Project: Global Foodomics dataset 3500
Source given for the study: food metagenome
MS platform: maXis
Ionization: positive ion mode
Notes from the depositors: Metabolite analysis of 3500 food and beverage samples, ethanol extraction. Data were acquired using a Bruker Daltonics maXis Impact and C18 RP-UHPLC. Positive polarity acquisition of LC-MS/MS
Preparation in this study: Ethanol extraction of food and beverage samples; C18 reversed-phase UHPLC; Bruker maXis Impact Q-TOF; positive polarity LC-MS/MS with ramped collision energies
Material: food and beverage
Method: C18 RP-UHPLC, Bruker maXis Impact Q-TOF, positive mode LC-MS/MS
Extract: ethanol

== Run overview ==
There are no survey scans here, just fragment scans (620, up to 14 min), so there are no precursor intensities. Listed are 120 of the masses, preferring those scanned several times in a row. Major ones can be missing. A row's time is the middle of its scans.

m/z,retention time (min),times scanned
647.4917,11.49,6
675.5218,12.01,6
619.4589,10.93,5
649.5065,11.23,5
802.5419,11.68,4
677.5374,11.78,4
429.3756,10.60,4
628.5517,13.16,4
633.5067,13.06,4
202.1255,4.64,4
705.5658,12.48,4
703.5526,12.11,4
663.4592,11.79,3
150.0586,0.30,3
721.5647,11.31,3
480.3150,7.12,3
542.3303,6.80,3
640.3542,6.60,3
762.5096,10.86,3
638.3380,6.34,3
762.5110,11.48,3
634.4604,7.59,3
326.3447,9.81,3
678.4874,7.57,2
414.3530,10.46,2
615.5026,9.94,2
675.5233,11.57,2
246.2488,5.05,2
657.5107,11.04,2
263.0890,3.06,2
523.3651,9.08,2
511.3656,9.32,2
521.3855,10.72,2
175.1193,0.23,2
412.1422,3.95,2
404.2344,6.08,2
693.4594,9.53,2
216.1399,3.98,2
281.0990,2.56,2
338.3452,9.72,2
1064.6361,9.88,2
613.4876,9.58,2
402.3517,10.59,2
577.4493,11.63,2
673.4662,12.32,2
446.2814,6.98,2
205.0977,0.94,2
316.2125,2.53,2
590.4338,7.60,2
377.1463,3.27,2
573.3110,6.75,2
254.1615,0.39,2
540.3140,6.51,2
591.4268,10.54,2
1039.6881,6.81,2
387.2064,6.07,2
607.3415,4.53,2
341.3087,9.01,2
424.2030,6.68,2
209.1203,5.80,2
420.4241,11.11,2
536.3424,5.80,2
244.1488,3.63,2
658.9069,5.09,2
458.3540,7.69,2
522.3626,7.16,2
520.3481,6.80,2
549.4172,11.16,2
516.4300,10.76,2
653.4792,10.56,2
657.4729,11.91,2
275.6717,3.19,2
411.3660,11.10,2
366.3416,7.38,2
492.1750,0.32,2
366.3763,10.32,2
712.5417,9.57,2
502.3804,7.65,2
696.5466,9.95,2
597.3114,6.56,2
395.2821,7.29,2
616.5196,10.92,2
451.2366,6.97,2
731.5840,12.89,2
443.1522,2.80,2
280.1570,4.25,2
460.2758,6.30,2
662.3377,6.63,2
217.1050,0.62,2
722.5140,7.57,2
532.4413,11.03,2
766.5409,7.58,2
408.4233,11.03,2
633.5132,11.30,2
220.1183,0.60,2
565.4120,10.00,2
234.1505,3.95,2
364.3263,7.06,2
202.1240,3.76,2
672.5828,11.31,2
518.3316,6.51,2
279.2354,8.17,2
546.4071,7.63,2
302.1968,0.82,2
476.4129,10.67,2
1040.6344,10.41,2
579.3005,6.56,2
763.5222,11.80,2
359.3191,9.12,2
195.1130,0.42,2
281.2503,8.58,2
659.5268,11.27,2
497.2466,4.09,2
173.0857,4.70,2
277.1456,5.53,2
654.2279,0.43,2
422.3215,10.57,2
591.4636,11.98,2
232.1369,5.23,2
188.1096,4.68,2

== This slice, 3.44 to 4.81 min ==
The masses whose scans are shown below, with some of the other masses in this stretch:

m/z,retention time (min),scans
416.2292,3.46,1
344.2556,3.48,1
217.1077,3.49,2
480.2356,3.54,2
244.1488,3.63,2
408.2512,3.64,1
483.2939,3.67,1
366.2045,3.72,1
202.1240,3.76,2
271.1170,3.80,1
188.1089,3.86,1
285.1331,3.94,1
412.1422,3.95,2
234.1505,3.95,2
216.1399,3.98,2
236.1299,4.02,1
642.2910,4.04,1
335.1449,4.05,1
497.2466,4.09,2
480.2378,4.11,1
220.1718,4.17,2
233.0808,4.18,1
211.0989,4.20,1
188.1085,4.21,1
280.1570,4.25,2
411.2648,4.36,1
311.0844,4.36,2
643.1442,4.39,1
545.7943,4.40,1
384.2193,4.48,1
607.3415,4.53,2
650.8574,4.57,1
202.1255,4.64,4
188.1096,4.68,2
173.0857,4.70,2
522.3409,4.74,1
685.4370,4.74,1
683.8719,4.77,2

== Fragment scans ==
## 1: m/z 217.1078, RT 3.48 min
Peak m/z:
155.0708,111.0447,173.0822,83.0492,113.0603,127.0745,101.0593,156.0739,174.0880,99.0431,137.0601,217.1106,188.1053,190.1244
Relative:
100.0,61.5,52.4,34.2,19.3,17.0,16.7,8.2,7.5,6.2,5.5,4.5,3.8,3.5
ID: Tentatively Lactone G (AA-DEG), O=C1CCCCC(=O)OCCOCCO1 (C10H16O5, [M+H]+). Estimated probability 0.60.
Candidates for C10H16O5 [M+H]+, with the chance of each:
Lactone G (AA-DEG), O=C1CCCCC(=O)OCCOCCO1 0.60
not listed 0.40
Assigned peaks:
m/z 83.0492 C5H7O+
m/z 99.0431 C5H7O2+
m/z 101.0593 C5H9O2+
m/z 111.0447 C6H7O2+
m/z 113.0603 C6H9O2+
m/z 127.0745 C7H11O2+ (C3H6O3 lost)
m/z 137.0601 C8H9O2+
m/z 155.0708 C8H11O3+ (C2H6O2 lost)
m/z 173.0822 C8H13O4+ (C2H4O lost)

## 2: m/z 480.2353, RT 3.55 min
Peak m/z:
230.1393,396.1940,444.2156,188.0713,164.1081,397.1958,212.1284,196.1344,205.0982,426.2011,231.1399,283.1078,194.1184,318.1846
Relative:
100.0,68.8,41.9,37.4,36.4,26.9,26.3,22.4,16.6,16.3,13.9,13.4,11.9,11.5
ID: C23H34N3O8+; most likely C23H33N3O8 as [M+H]+. No structure assigned. Estimated probability 0.93.
Candidates for C23H33N3O8 [M+H]+, with the chance of each:
CC(C)CC(NCC(=O)C(O)C(O)C(O)CO)C(=O)NC(Cc1c[nH]c2ccccc12)C(=O)O (in silico) 0.15
CCC(C)C(NCC(=O)C(O)C(O)C(O)CO)C(=O)NC(Cc1c[nH]c2ccccc12)C(=O)O (in silico) 0.04
not listed 0.81
Assigned peaks:
m/z 164.1081 C10H14NO+
m/z 188.0713 C11H10NO2+
m/z 194.1184 C11H16NO2+
m/z 196.1344 C11H18NO2+
m/z 205.0982 C11H13N2O2+
m/z 212.1284 C11H18NO3+
m/z 230.1393 C11H20NO4+
m/z 318.1846 C17H24N3O3+
m/z 396.1940 C22H26N3O4+
m/z 444.2156 C23H30N3O6+ (2 H2O lost)

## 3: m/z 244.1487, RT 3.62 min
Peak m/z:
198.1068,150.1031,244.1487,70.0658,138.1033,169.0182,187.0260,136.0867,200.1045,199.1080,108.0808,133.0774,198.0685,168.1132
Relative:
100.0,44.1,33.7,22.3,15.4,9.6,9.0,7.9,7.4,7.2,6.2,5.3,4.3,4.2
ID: Neutral losses: C2H6O to 198.1068. Small ions: 70.0658 C4H8N+. Possible markers: 70.0658 (proline immonium). Ranked ion formulas (unconfirmed): C11H22N3OS+ 0.24.

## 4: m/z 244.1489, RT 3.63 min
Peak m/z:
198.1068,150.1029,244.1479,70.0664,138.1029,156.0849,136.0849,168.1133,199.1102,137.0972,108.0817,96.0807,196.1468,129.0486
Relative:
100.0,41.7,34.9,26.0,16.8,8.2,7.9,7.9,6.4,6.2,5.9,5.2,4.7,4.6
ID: Neutral losses: C2H6O to 198.1068. Small ions: 108.0817 C7H10N+, 70.0664 C4H8N+. Possible markers: 70.0664 (proline immonium). Ranked ion formulas (unconfirmed): C11H22N3OS+ 0.09.

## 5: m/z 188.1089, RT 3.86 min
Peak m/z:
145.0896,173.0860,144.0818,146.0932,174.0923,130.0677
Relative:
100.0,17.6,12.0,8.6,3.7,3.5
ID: Small ions: 144.0818 C10H10N+. Ranked ion formulas (unconfirmed): C12H14NO+ 0.67. The first would be C12H13NO as [M+H]+.

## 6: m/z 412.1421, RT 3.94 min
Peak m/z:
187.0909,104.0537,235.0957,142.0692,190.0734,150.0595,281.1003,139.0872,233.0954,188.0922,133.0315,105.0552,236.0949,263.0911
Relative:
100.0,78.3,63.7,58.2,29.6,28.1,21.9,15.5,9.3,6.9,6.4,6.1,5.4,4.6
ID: Likely Met-Met-Met, CSCCC(N)C(=O)NC(CCSC)C(=O)NC(CCSC)C(=O)O or a close isomer (C15H29N3O4S3, [M+H]+). Estimated probability 0.77.
Assigned peaks:
m/z 104.0537 C4H10NS+
m/z 133.0315 C5H9O2S+
m/z 139.0872 C7H11N2O+
m/z 142.0692 C7H12NS+
m/z 150.0595 C5H12NO2S+
m/z 187.0909 C8H15N2OS+
m/z 190.0734 C8H16NS2+
m/z 233.0954 C9H17N2O3S+
m/z 235.0957 C9H19N2OS2+
m/z 236.0949 C9H18NO4S+
m/z 263.0911 C10H19N2O2S2+
m/z 281.1003 C10H21N2O3S2+

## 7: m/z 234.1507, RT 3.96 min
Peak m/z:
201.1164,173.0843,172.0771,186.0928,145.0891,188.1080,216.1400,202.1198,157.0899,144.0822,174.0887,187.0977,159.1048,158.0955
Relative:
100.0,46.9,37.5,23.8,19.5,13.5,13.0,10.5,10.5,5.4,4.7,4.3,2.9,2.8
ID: Ion formula C14H20NO2+; adduct and structure open. Estimated probability 1.00. Class: Indoles and derivatives.
Assigned peaks:
m/z 144.0822 C10H10N+ (C4H10O2 lost)
m/z 172.0771 C11H10NO+
m/z 186.0928 C12H12NO+
m/z 188.1080 C12H14NO+ (C2H6O lost)
m/z 216.1400 C14H18NO+ (H2O lost)

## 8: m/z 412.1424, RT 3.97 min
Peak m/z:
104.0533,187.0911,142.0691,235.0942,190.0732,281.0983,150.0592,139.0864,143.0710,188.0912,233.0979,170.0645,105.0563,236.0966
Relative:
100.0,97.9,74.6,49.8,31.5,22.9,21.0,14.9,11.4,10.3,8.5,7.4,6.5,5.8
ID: Likely Met-Met-Met, CSCCC(N)C(=O)NC(CCSC)C(=O)NC(CCSC)C(=O)O or a close isomer (C15H29N3O4S3, [M+H]+). Estimated probability 0.77.
Assigned peaks:
m/z 104.0533 C4H10NS+
m/z 139.0864 C7H11N2O+
m/z 142.0691 C7H12NS+
m/z 150.0592 C5H12NO2S+
m/z 170.0645 C8H12NOS+
m/z 187.0911 C8H15N2OS+
m/z 188.0912 C8H14NO4+
m/z 190.0732 C8H16NS2+
m/z 235.0942 C9H19N2OS2+
m/z 281.0983 C10H21N2O3S2+

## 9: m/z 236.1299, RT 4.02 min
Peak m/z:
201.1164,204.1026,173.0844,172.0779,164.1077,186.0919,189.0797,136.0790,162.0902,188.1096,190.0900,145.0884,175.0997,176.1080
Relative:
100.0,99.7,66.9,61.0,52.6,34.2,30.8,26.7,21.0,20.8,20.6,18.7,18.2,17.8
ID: C13H18NO3+; most likely C13H17NO3 as [M+H]+. No structure assigned. Estimated probability 0.82.
Assigned peaks:
m/z 164.1077 C10H14NO+ (C3H4O2 lost)
m/z 172.0779 C11H10NO+
m/z 176.1080 C11H14NO+ (C2H4O2 lost)
m/z 186.0919 C12H12NO+
m/z 188.1096 C12H14NO+ (CH4O2 lost)
m/z 204.1026 C12H14NO2+ (CH4O lost)

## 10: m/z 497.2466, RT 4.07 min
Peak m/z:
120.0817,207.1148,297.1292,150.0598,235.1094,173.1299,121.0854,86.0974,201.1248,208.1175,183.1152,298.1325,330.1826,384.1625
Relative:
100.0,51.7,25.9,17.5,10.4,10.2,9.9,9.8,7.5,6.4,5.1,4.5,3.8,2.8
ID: C23H37N4O6S+; most likely C23H36N4O6S as [M+H]+. No structure assigned. Estimated probability 1.00. Class: Polypeptides.
Candidates for C23H36N4O6S [M+H]+, with the chance of each:
CSCCC(NC(=O)C(Cc1ccccc1)NC(=O)C(CO)NC(=O)C(N)CC(C)C)C(=O)O (in silico) 0.17
CCC(C)C(N)C(=O)NC(CO)C(=O)NC(Cc1ccccc1)C(=O)NC(CCSC)C(=O)O (in silico) 0.06
not listed 0.77
Assigned peaks:
m/z 86.0974 C5H12N+
m/z 120.0817 C8H10N+
m/z 150.0598 C5H12NO2S+
m/z 173.1299 C8H17N2O2+
m/z 183.1152 C9H15N2O2+
m/z 201.1248 C9H17N2O3+
m/z 235.1094 C12H15N2O3+
m/z 297.1292 C14H21N2O3S+

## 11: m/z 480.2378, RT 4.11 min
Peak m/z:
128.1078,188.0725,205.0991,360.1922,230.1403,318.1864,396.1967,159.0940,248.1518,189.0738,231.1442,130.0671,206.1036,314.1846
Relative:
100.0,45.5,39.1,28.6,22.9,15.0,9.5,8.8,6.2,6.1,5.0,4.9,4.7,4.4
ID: C23H34N3O8+; most likely C23H33N3O8 as [M+H]+. No structure assigned. Estimated probability 0.85.
Assigned peaks:
m/z 128.1078 C7H14NO+
m/z 130.0671 C9H8N+
m/z 159.0940 C10H11N2+
m/z 188.0725 C11H10NO2+
m/z 205.0991 C11H13N2O2+
m/z 230.1403 C11H20NO4+
m/z 248.1518 C11H22NO5+
m/z 318.1864 C22H24NO+
m/z 360.1922 C19H26N3O4+
m/z 396.1967 C22H26N3O4+

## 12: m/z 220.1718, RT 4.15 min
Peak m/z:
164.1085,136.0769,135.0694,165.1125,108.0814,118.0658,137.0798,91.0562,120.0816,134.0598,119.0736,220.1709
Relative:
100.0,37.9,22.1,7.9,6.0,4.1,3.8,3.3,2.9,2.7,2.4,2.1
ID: Tentatively 6-Ethoxy-2,3,4-trimethyl-1,2,3,4-tetrahydroquinoline, CCOc1ccc2c(c1)C(C)CC(C)(C)N2 (C14H21NO, [M+H]+). Estimated probability 0.57.
Candidates for C14H21NO [M+H]+, with the chance of each:
6-Ethoxy-2,3,4-trimethyl-1,2,3,4-tetrahydroquinoline, CCOc1ccc2c(c1)C(C)CC(C)(C)N2 0.57
8-ethoxy-2,2,4-trimethyl-3,4-dihydro-1H-quinoline, CCOc1cccc2c1NC(C)(C)CC2C 0.22
7-ethoxy-2,2,4-trimethyl-3,4-dihydro-1H-quinoline, CCOc1ccc2c(c1)NC(C)(C)CC2C 0.05
7-ethoxy-1,1,3-trimethyl-2,3-dihydroinden-4-amine, CCOc1ccc(N)c2c1C(C)(C)CC2C 0.04
not listed 0.12
Assigned peaks:
m/z 108.0814 C7H10N+
m/z 118.0658 C8H8N+
m/z 136.0769 C8H10NO+ (C6H12 lost)
m/z 164.1085 C10H14NO+ (C4H8 lost)
m/z 220.1709 C14H22NO+ precursor

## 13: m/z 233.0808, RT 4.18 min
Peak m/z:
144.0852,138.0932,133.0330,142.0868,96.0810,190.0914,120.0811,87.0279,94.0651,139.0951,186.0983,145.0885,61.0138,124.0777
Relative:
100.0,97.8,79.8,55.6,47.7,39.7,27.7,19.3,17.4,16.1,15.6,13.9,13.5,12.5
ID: Small ions: 124.0777 C7H10NO+.

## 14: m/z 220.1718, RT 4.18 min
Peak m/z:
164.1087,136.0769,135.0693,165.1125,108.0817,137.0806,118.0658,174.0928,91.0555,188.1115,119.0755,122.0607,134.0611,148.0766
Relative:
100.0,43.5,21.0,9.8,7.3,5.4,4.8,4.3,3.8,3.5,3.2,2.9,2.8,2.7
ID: Tentatively 6-Ethoxy-2,3,4-trimethyl-1,2,3,4-tetrahydroquinoline, CCOc1ccc2c(c1)C(C)CC(C)(C)N2 (C14H21NO, [M+H]+). Estimated probability 0.57. Class: Quinolines and derivatives.
Candidates for C14H21NO [M+H]+, with the chance of each:
6-Ethoxy-2,3,4-trimethyl-1,2,3,4-tetrahydroquinoline, CCOc1ccc2c(c1)C(C)CC(C)(C)N2 0.57
8-ethoxy-2,2,4-trimethyl-3,4-dihydro-1H-quinoline, CCOc1cccc2c1NC(C)(C)CC2C 0.22
7-ethoxy-2,2,4-trimethyl-3,4-dihydro-1H-quinoline, CCOc1ccc2c(c1)NC(C)(C)CC2C 0.05
7-ethoxy-1,1,3-trimethyl-2,3-dihydroinden-4-amine, CCOc1ccc(N)c2c1C(C)(C)CC2C 0.04
not listed 0.12
Assigned peaks:
m/z 108.0817 C7H10N+
m/z 118.0658 C8H8N+
m/z 136.0769 C8H10NO+ (C6H12 lost)
m/z 164.1087 C10H14NO+ (C4H8 lost)

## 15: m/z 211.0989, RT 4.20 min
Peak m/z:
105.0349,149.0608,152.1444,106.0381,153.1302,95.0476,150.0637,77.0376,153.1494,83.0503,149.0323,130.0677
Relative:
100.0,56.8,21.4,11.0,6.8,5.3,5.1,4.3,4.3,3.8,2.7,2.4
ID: [M+H]+ of C11H14O4, probably 2-(2-Hydroxyethoxy)ethyl benzoate, O=C(OCCOCCO)c1ccccc1. Estimated probability 0.74.
Candidates for C11H14O4 [M+H]+, with the chance of each:
2-(2-Hydroxyethoxy)ethyl benzoate, O=C(OCCOCCO)c1ccccc1 0.74
not listed 0.26
Assigned peaks:
m/z 77.0376 C6H5+ phenyl
m/z 105.0349 C7H5O+ benzoyl
m/z 149.0608 C9H9O2+ (C2H6O2 lost)

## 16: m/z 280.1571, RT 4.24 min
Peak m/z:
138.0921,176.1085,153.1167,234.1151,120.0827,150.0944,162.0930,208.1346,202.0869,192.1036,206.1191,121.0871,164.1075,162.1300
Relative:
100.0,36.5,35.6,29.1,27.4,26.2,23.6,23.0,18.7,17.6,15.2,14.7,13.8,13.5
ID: Ion formula C15H22NO4+; adduct and structure open. Estimated probability 0.99.
Assigned peaks:
m/z 120.0827 C8H10N+
m/z 121.0871 C5H13O3+
m/z 138.0921 C8H12NO+
m/z 162.0930 C10H12NO+
m/z 162.1300 C11H16N+
m/z 164.1075 C10H14NO+
m/z 176.1085 C11H14NO+
m/z 192.1036 C11H14NO2+ (C4H8O2 lost)
m/z 202.0869 C12H12NO2+
m/z 206.1191 C12H16NO2+ (C3H6O2 lost)
m/z 208.1346 C12H18NO2+ (C3H4O2 lost)
m/z 234.1151 C13H16NO3+ (C2H6O lost)

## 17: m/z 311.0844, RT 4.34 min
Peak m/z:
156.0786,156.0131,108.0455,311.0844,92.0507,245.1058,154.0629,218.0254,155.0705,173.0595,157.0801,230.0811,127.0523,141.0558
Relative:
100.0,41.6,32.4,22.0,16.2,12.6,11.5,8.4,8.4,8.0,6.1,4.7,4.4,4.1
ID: [M+H]+ of C12H14N4O4S, probably Sulfadimethoxine, COc1cc(NS(=O)(=O)c2ccc(N)cc2)nc(OC)n1. A better scan would help confirm this. Estimated probability 0.72.
Candidates for C12H14N4O4S [M+H]+, with the chance of each:
Sulfadimethoxine, COc1cc(NS(=O)(=O)c2ccc(N)cc2)nc(OC)n1 0.72
Sulfadoxine, COc1ncnc(NS(=O)(=O)c2ccc(N)cc2)c1OC 0.07
sulphamoprine, COc1cc(OC)nc(NS(=O)(=O)c2ccc(N)cc2)n1 0.06
not listed 0.15
Assigned peaks:
m/z 92.0507 C6H6N+
m/z 108.0455 C6H6NO+
m/z 127.0523 C5H7N2O2+
m/z 141.0558 C7H9O3+
m/z 154.0629 C6H8N3O2+
m/z 155.0705 C8H11O3+
m/z 156.0131 C6H6NO2S+
m/z 218.0254 C6H8N3O4S+ (C6H7N lost)
m/z 245.1058 C12H13N4O2+ (H2O2S lost)
m/z 311.0844 C12H15N4O4S+ precursor

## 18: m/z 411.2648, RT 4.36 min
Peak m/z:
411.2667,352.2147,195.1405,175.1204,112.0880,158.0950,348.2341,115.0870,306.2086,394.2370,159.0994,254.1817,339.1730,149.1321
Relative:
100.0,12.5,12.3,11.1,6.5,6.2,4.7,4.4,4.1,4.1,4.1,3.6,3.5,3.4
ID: Neutral losses: NH3 to 394.2370. Small ions: 115.0870 C5H11N2O+.

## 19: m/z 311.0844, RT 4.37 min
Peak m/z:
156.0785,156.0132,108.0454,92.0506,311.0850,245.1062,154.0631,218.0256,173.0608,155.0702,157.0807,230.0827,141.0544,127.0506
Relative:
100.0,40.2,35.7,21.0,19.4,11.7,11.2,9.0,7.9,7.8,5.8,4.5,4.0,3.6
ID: [M+H]+ of C12H14N4O4S, probably Sulfadimethoxine, COc1cc(NS(=O)(=O)c2ccc(N)cc2)nc(OC)n1. A better scan would help confirm this. Estimated probability 0.72.
Candidates for C12H14N4O4S [M+H]+, with the chance of each:
Sulfadimethoxine, COc1cc(NS(=O)(=O)c2ccc(N)cc2)nc(OC)n1 0.72
Sulfadoxine, COc1ncnc(NS(=O)(=O)c2ccc(N)cc2)c1OC 0.07
sulphamoprine, COc1cc(OC)nc(NS(=O)(=O)c2ccc(N)cc2)n1 0.05
not listed 0.16
Assigned peaks:
m/z 92.0506 C6H6N+
m/z 108.0454 C6H6NO+
m/z 141.0544 C7H9O3+
m/z 155.0702 C8H11O3+
m/z 156.0132 C6H6NO2S+
m/z 156.0785 C6H10N3O2+
m/z 245.1062 C12H13N4O2+ (H2O2S lost)
m/z 311.0850 C12H15N4O4S+ precursor

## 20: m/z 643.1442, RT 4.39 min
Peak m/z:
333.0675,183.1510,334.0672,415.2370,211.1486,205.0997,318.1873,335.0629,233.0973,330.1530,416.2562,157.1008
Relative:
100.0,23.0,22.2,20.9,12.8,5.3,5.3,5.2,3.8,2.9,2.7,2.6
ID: Elutes with scan 17, and the two masses fit one molecule, C12H14N4O4S, as [M+H]+ there and [2M+Na]+ here. That would make the ion C24H28N8NaO8S2+.
Assigned peaks:
m/z 183.1510 C10H19N2O+

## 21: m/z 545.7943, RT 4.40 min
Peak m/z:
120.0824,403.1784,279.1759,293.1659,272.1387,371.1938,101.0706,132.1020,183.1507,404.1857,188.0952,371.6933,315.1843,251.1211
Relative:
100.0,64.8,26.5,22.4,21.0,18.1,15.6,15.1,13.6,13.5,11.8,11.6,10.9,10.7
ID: Small ions: 101.0706 C4H9N2O+.

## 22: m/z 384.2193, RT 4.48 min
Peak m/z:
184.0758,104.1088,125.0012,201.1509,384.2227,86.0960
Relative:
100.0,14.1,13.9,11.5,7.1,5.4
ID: A weak lead: LPC 8:0, C16H34NO7P, [M+H]+. Estimated probability 0.61.
Assigned peaks:
m/z 86.0960 C5H12N+
m/z 104.1088 C5H14NO+
m/z 125.0012 C2H6O4P+
m/z 201.1509 C11H21O3+

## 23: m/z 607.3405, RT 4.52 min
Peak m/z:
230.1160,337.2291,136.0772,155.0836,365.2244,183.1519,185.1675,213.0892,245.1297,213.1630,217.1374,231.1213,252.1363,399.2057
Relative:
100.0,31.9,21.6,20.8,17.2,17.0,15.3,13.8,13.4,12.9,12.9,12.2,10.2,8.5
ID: Best ion formula, uncertain: C33H49O10+. What was isolated is the M+2 isotope of that ion.

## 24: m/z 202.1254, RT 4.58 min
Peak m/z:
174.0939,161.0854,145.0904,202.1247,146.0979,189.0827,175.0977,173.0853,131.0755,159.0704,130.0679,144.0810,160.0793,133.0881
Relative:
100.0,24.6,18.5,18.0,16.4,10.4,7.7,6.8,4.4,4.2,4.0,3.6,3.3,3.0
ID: Tentatively 6-ethoxy-2,4-dimethylquinoline, CCOc1ccc2nc(C)cc(C)c2c1 (C13H15NO, [M+H]+). A better scan would help confirm this. Estimated probability 0.56.
Candidates for C13H15NO [M+H]+, with the chance of each:
6-ethoxy-2,4-dimethylquinoline, CCOc1ccc2nc(C)cc(C)c2c1 0.56
not listed 0.44
Assigned peaks:
m/z 146.0979 C10H12N+ (C3H4O lost)
m/z 174.0939 C11H12NO+ (C2H4 lost)
m/z 202.1247 C13H16NO+ precursor

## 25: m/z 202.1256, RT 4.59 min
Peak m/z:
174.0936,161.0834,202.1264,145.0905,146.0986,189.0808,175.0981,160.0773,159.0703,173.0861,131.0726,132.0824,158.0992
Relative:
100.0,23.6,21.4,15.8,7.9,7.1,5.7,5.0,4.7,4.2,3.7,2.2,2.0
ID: C13H16NO+; most likely C13H15NO as [M+H]+. No structure assigned. Estimated probability 0.71.
Candidates for C13H15NO [M+H]+, with the chance of each:
6-ethoxy-2,4-dimethylquinoline, CCOc1ccc2nc(C)cc(C)c2c1 0.16
not listed 0.84
Assigned peaks:
m/z 146.0986 C10H12N+ (C3H4O lost)
m/z 160.0773 C10H10NO+ (C3H6 lost)
m/z 174.0936 C11H12NO+ (C2H4 lost)

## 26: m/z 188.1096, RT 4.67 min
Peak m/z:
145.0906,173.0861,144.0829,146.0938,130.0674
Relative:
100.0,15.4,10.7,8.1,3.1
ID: C12H14NO+; most likely C12H13NO as [M+H]+. No structure assigned. A better scan would help confirm this. Estimated probability 0.80.
Assigned peaks:
m/z 144.0829 C10H10N+ (C2H4O lost)

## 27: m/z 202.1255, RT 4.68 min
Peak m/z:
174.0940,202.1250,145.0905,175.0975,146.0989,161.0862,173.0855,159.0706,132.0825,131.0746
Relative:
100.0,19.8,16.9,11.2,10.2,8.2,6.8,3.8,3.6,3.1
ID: [M+H]+ of C13H15NO; a weak lead is 6-ethoxy-2,4-dimethylquinoline, CCOc1ccc2nc(C)cc(C)c2c1 or something close to it. Estimated probability 0.50. Class: Quinolines and derivatives.
Candidates for C13H15NO [M+H]+, with the chance of each:
6-ethoxy-2,4-dimethylquinoline, CCOc1ccc2nc(C)cc(C)c2c1 0.39
not listed 0.61
Assigned peaks:
m/z 174.0940 C11H12NO+ (C2H4 lost)
m/z 202.1250 C13H16NO+ precursor

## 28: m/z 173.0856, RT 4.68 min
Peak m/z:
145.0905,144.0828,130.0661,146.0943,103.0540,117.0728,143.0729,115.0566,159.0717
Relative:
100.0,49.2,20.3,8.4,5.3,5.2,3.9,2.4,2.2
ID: Neutral losses: CO to 145.0905. Small ions: 130.0661 C9H8N+. Possible markers: 130.0661 (indole methylene).

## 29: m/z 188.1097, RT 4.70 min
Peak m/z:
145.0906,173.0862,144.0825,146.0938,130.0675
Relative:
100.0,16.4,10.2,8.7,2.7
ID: C12H14NO+; most likely C12H13NO as [M+H]+. No structure assigned. A better scan would help confirm this. Estimated probability 0.82.
Assigned peaks:
m/z 144.0825 C10H10N+ (C2H4O lost)

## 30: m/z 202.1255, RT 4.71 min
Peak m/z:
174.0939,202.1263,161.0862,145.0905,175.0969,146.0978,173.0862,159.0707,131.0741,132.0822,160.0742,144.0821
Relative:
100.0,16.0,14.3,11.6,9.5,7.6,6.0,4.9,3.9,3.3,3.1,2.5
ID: [M+H]+ of C13H15NO; a weak lead is 6-ethoxy-2,4-dimethylquinoline, CCOc1ccc2nc(C)cc(C)c2c1 or something close to it. Estimated probability 0.50.
Candidates for C13H15NO [M+H]+, with the chance of each:
6-ethoxy-2,4-dimethylquinoline, CCOc1ccc2nc(C)cc(C)c2c1 0.39
not listed 0.61
Assigned peaks:
m/z 146.0978 C10H12N+ (C3H4O lost)
m/z 174.0939 C11H12NO+ (C2H4 lost)

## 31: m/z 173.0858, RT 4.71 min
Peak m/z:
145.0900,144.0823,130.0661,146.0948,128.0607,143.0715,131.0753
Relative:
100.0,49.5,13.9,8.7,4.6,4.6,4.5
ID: Neutral losses: CO to 145.0900. Small ions: 130.0661 C9H8N+.

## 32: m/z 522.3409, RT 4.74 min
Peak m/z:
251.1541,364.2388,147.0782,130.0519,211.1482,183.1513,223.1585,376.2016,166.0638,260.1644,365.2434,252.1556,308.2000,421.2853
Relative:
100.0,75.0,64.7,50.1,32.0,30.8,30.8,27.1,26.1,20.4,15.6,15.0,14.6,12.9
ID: Not annotated.

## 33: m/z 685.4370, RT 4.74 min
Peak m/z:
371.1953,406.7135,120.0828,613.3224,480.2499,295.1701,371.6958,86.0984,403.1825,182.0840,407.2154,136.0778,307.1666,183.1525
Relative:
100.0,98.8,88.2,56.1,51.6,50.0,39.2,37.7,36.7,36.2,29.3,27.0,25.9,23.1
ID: Best ion formula, uncertain: C36H57N6O7+. A better scan would help confirm this. Estimated probability 0.73.
Candidates for C36H56N6O7 [M+H]+, with the chance of each:
CCC(C)C(NC(=O)C(NC(=O)C1CCCN1C(=O)C(Cc1ccccc1)NC(=O)C1CCCN1)C(C)CC)C(=O)NC(C(=O)O)C(C)C 0.10
not listed 0.90
Assigned peaks:
m/z 86.0984 C5H12N+
m/z 120.0828 C8H10N+
m/z 136.0778 C8H10NO+
m/z 407.2154 C21H31N2O6+

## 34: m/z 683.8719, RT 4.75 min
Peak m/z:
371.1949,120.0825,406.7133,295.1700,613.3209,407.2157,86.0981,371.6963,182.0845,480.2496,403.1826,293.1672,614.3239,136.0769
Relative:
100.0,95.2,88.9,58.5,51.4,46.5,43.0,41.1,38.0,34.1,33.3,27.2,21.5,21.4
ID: Small ions: 86.0981 C5H12N+. Possible markers: 86.0981 (leucine or isoleucine immonium).

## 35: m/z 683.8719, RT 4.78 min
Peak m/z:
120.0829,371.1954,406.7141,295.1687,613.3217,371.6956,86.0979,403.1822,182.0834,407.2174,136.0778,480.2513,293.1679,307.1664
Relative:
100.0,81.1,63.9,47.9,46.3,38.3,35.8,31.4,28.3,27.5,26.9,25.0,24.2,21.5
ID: Small ions: 86.0979 C5H12N+. Possible markers: 86.0979 (leucine or isoleucine immonium).

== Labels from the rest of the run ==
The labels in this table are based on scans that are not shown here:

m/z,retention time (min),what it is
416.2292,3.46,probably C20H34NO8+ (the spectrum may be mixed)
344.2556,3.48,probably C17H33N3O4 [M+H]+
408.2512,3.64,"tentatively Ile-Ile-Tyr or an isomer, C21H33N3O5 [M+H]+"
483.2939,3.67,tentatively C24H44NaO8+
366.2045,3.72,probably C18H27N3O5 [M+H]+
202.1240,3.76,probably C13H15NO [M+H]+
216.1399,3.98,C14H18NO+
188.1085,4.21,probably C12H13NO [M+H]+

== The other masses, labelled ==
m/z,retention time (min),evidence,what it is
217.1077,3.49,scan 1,"tentatively Lactone G (AA-DEG), C10H16O5 [M+H]+, usually a lab contaminant"
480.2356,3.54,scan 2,probably C23H33N3O8 [M+H]+
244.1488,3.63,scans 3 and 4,unknown
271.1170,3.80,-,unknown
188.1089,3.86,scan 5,unknown
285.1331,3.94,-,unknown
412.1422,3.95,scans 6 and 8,"likely Met-Met-Met or an isomer, C15H29N3O4S3 [M+H]+"
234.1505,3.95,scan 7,C14H20NO2+
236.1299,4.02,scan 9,probably C13H17NO3 [M+H]+
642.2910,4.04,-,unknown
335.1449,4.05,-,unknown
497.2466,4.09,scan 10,probably C23H36N4O6S [M+H]+
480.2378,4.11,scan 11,probably C23H33N3O8 [M+H]+
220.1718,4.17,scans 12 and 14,"tentatively 6-Ethoxy-2,3,4-trimethyl-1,2,3,4-tetrahydroquinoline, C14H21NO [M+H]+, usually a lab contaminant"
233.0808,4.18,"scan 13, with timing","probably [M+Na]+ of the molecule that gives 211.0989 (likely 2-(2-Hydroxyethoxy)ethyl benzoate), usually a lab contaminant"
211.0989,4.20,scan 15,"likely 2-(2-Hydroxyethoxy)ethyl benzoate, C11H14O4 [M+H]+, usually a lab contaminant"
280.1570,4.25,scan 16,C15H22NO4+
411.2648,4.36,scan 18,unknown
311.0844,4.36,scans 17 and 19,"likely Sulfadimethoxine, C12H14N4O4S [M+H]+, often an added standard"
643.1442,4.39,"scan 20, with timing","probably [2M+Na]+ of the molecule that gives 311.0844 (likely Sulfadimethoxine), often an added standard"
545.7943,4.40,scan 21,unknown
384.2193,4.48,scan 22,"tentatively LPC 8:0, C16H34NO7P [M+H]+"
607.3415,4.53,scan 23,perhaps an isotope peak of C33H49O10+
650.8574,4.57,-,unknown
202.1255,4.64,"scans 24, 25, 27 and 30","tentatively 6-ethoxy-2,4-dimethylquinoline, C13H15NO [M+H]+"
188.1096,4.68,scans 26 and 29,probably C12H13NO [M+H]+
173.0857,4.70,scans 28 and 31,unknown
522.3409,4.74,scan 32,unknown
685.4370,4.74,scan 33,tentatively C36H57N6O7+
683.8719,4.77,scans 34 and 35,unknown

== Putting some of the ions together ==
- At 4.20 min, 2 masses probably come from one molecule, likely 2-(2-Hydroxyethoxy)ethyl benzoate (C11H14O4), usually a lab contaminant: 211.0989 [M+H]+ and 233.0808 [M+Na]+.
- At 4.36 min, 2 masses probably come from one molecule, likely Sulfadimethoxine (C12H14N4O4S), often an added standard: 311.0844 [M+H]+ and 643.1442 [2M+Na]+.